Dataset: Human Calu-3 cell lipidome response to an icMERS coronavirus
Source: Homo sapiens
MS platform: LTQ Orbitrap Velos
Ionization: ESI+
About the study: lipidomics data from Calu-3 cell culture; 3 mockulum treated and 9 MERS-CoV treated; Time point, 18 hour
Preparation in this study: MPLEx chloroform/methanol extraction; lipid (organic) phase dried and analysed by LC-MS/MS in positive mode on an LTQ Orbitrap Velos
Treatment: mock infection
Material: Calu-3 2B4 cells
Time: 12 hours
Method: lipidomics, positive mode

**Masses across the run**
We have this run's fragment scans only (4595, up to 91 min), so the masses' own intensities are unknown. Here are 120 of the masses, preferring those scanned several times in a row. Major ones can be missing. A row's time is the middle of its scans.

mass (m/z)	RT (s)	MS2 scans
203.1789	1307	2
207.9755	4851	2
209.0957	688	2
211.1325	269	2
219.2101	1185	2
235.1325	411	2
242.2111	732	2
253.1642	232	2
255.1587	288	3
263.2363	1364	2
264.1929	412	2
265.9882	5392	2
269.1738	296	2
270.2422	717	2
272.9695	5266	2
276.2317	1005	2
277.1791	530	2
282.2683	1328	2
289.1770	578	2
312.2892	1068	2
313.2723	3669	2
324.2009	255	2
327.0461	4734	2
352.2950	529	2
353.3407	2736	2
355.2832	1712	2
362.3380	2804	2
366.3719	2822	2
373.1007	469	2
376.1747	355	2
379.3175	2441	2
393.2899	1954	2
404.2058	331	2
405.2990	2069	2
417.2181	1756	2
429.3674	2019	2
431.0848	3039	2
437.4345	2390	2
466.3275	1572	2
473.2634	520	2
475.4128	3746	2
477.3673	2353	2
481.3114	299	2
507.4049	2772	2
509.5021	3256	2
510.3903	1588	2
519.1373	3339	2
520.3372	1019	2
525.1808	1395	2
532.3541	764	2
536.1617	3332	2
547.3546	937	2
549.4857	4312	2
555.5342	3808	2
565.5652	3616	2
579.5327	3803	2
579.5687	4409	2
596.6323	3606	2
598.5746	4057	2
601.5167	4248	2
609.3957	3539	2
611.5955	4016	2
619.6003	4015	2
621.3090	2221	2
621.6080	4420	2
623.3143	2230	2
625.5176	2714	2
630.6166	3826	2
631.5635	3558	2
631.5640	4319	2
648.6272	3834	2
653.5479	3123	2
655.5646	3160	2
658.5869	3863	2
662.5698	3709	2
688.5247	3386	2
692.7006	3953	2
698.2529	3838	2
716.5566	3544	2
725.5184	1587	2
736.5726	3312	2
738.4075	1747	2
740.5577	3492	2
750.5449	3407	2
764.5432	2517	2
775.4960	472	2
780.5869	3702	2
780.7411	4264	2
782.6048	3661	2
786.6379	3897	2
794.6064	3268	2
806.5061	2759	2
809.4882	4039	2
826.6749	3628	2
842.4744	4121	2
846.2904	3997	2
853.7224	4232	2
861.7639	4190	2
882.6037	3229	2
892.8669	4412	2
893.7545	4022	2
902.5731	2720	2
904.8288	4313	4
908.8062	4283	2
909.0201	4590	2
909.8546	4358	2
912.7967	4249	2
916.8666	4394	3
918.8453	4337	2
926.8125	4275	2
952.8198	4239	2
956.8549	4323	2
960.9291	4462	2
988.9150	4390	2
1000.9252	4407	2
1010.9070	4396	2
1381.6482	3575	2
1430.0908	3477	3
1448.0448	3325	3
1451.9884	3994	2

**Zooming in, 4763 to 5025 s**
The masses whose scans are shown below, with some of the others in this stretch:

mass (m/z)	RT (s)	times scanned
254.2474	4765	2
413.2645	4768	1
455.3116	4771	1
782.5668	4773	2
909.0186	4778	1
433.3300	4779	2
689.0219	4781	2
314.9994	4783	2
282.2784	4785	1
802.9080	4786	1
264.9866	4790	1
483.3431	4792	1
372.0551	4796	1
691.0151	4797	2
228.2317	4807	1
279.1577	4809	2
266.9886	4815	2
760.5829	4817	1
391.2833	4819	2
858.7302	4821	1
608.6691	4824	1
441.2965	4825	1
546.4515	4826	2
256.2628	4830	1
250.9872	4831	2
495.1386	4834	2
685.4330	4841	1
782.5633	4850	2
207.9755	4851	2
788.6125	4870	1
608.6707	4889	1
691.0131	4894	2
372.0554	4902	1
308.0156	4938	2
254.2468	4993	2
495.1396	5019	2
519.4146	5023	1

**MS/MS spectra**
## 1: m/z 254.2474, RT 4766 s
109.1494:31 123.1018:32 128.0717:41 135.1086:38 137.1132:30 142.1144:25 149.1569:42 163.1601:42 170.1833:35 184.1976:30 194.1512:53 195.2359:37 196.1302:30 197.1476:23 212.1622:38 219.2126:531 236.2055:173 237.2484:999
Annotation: Ion formula C16H32NO+; adduct and structure open. This scan alone may not settle the call. Much of the strong signal is not assigned to this ion.

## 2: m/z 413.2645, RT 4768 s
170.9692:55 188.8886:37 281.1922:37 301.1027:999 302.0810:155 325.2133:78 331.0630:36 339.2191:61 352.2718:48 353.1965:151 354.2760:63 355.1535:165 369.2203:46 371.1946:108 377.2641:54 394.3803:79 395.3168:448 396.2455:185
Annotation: Tentative composition C24H38NaO4+. This scan alone may not settle the call.

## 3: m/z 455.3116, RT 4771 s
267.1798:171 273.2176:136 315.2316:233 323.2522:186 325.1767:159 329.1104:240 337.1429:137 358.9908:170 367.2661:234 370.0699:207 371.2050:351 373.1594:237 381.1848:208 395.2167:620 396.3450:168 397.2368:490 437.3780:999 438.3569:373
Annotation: Tentative composition C27H44NaO4+. Another ion of the same compound would help confirm this.

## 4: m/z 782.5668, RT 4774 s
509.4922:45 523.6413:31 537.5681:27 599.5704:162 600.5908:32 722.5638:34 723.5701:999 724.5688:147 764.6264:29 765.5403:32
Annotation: Probably PC 34:1, C42H82NO8P, as [M+Na]+. This scan alone may not settle the call. Estimated probability 0.89.

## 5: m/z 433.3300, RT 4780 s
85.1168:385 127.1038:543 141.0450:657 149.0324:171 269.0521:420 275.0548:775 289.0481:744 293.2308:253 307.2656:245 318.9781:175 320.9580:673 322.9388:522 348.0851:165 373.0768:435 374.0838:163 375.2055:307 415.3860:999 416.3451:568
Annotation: Tentative composition C27H45O4+. This scan alone may not settle the call. Much of the strong signal is not assigned to this ion.

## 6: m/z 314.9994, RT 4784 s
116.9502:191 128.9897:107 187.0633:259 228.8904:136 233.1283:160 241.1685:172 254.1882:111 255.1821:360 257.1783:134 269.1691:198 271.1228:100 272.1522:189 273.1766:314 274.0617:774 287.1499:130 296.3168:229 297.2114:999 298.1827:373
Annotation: Likely inorganic or metal-containing ion. This scan alone may not settle the call. Estimated probability 0.78.

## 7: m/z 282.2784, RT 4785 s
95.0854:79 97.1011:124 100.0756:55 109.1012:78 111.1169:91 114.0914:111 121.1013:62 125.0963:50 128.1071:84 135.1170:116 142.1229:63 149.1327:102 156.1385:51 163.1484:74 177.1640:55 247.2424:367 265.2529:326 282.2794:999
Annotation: Precursor loses NH3 to 265.2529, H2O + NH3 to 247.2424. A weak lead: FA 18:1 amide, C18H35NO, [M+H]+. Estimated probability 0.61.

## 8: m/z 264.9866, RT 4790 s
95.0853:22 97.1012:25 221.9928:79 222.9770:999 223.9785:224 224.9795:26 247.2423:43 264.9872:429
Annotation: Precursor loses C2H2O to 222.9770. Candidate ion formulas, none certain: C4H11O9P2+, score 0.10.

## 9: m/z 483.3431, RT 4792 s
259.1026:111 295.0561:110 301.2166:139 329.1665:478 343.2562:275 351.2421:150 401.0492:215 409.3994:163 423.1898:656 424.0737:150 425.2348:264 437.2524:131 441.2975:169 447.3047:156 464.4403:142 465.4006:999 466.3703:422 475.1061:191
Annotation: Precursor loses C3H6 to 441.2975. Ion formula C29H48NaO4+; adduct and structure open. This scan alone may not settle the call.

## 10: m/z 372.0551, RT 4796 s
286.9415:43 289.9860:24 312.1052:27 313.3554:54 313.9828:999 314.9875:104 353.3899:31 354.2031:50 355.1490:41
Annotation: Likely inorganic or metal-containing ion. This scan alone may not settle the call. Estimated probability 0.78.

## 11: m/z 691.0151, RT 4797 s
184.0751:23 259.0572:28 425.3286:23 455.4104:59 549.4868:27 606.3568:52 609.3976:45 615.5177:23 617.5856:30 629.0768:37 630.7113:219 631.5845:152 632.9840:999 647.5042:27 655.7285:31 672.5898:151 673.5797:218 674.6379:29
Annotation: Likely inorganic or metal-containing ion. Estimated probability 0.65.

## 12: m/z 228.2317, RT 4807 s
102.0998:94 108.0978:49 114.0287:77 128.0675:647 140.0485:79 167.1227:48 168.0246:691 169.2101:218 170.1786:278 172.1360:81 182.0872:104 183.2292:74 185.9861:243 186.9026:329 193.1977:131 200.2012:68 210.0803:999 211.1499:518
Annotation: Tentative composition C14H30NO+. This scan alone may not settle the call. Much of the strong signal is not assigned to this ion.

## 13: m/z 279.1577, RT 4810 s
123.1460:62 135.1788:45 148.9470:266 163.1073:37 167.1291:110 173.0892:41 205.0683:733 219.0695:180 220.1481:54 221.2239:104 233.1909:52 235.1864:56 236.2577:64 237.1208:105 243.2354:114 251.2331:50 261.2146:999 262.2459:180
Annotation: Ion formula C16H23O4+; adduct and structure open. This scan alone may not settle the call. Much of the strong signal is not assigned to this ion.

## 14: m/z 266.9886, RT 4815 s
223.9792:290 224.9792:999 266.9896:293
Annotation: Likely inorganic or metal-containing ion. Estimated probability 0.80.

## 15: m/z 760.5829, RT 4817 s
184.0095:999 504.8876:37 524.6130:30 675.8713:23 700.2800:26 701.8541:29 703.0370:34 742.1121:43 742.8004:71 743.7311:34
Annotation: Tentative composition C42H83NO8P+.

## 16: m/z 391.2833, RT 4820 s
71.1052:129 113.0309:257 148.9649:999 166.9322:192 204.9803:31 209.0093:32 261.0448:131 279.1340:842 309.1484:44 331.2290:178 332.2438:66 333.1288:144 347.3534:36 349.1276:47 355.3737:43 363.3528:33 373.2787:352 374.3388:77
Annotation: Ion formula C24H39O4+; adduct and structure open. This scan alone may not settle the call. Much of the strong signal is not assigned to this ion.

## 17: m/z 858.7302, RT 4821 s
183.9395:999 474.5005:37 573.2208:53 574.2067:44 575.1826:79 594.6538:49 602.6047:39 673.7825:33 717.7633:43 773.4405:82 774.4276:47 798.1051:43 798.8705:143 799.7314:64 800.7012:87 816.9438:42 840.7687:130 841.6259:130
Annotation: Tentative composition C50H101NO7P+. Another ion of the same compound would help confirm this. Much of the strong signal is not assigned to this ion.

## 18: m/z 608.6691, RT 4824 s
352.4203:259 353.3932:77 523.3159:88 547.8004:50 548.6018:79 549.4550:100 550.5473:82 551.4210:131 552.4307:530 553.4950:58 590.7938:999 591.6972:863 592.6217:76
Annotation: Likely inorganic or metal-containing ion. Estimated probability 0.80.

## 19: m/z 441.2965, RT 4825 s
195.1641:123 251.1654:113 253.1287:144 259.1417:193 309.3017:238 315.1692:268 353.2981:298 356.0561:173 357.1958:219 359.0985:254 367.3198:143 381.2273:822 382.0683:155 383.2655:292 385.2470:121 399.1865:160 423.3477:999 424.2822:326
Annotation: Tentative composition C26H42NaO4+. Another ion of the same compound would help confirm this.

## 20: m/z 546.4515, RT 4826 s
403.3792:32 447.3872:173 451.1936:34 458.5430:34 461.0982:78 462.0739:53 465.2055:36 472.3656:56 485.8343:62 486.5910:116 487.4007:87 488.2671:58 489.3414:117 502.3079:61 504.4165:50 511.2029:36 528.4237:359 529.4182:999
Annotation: Tentative composition C34H60NO4+. This scan alone may not settle the call.

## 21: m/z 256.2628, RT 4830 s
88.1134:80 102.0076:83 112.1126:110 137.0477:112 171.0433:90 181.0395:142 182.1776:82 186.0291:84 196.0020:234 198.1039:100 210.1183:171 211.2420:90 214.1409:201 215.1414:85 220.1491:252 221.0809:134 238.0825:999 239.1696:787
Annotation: Fragment formulas: 211.2420 C15H31+, 112.1126 C7H14N+. Tentative composition C16H34NO+. Much of the strong signal is not assigned to this ion.

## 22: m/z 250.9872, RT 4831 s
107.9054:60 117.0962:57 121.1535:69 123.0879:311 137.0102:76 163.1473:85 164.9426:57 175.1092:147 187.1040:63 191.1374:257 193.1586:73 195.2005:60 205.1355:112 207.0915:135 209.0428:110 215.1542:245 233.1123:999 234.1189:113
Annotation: Likely inorganic or metal-containing ion. This scan alone may not settle the call. Estimated probability 0.78.

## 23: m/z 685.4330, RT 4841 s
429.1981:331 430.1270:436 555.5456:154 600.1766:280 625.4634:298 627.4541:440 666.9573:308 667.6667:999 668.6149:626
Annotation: Ion formula C42H63NaO4P+; adduct and structure open. Another ion of the same compound would help confirm this.

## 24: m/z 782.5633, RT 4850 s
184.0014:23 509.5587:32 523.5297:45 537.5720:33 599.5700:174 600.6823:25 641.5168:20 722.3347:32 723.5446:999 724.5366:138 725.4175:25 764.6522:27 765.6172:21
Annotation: Ion formula C42H82NNaO8P+; adduct and structure open. This scan alone may not settle the call. Much of the strong signal is not assigned to this ion.

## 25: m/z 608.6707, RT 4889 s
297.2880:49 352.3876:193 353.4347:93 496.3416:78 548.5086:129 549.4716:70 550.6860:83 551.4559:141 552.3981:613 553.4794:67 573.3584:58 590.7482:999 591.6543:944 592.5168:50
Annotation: Likely inorganic or metal-containing ion. Estimated probability 0.80.

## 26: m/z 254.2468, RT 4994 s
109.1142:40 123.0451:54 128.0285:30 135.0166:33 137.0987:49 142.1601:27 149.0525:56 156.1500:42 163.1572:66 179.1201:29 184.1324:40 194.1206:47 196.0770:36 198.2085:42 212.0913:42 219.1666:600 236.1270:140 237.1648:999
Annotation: Ion formula C16H32NO+; adduct and structure open. This scan alone may not settle the call. Much of the strong signal is not assigned to this ion.

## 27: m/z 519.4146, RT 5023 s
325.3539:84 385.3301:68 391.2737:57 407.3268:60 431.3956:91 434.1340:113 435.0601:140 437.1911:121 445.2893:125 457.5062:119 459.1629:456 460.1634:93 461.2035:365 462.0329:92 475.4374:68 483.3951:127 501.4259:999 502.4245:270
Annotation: Precursor loses 2 H2O to 483.3951. Tentative composition C31H55N2O4+. This scan alone may not settle the call.

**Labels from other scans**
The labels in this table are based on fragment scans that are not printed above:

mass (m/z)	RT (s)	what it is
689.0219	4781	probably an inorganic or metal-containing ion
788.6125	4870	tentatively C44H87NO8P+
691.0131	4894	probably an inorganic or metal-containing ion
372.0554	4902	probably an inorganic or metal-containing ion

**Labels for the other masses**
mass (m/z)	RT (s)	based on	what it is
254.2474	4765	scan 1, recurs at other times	probably C16H32NO+ (the spectrum may be mixed) (perhaps background, or a peak's tail)
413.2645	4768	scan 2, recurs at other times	tentatively C24H38NaO4+ (perhaps background, or a peak's tail)
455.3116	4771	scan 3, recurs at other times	tentatively C27H44NaO4+ (perhaps background, or a peak's tail)
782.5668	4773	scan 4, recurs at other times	likely PC 34:1, C42H82NO8P [M+Na]+ (perhaps background, or a peak's tail)
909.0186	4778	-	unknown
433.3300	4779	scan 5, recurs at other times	tentatively C27H45O4+ (the spectrum may be mixed) (perhaps background, or a peak's tail)
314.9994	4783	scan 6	probably an inorganic or metal-containing ion
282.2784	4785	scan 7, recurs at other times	tentatively FA 18:1 amide, C18H35NO [M+H]+, usually a lab contaminant (perhaps background, or a peak's tail)
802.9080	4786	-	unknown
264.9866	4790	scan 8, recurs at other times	unknown (perhaps background, or a peak's tail)
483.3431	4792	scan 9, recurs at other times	probably C29H48NaO4+ (perhaps background, or a peak's tail)
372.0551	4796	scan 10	probably an inorganic or metal-containing ion
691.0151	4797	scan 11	probably an inorganic or metal-containing ion
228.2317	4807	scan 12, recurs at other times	tentatively C14H30NO+ (the spectrum may be mixed) (perhaps background, or a peak's tail)
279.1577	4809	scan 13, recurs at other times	probably C16H23O4+ (the spectrum may be mixed) (perhaps background, or a peak's tail)
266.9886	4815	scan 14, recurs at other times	probably an inorganic or metal-containing ion (perhaps background, or a peak's tail)
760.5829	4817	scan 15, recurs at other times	tentatively C42H83NO8P+ (perhaps background, or a peak's tail)
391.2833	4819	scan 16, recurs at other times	probably C24H39O4+ (the spectrum may be mixed) (perhaps background, or a peak's tail)
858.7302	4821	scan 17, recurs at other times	tentatively C50H101NO7P+ (the spectrum may be mixed) (perhaps background, or a peak's tail)
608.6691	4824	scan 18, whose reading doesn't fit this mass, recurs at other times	unknown (perhaps background, or a peak's tail)
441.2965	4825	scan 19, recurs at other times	tentatively C26H42NaO4+ (perhaps background, or a peak's tail)
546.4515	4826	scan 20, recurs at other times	tentatively C34H60NO4+ (perhaps background, or a peak's tail)
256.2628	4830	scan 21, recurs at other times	tentatively C16H34NO+ (the spectrum may be mixed) (perhaps background, or a peak's tail)
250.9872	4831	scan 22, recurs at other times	probably an inorganic or metal-containing ion (perhaps background, or a peak's tail)
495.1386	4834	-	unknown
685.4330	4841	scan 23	probably C42H63NaO4P+
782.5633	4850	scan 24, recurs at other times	probably C42H82NNaO8P+ (the spectrum may be mixed) (perhaps background, or a peak's tail)
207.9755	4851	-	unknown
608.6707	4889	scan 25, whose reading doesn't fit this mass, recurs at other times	unknown (perhaps background, or a peak's tail)
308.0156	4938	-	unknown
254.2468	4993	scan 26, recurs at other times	probably C16H32NO+ (the spectrum may be mixed) (perhaps background, or a peak's tail)
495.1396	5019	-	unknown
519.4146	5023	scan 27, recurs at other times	tentatively C31H55N2O4+ (perhaps background, or a peak's tail)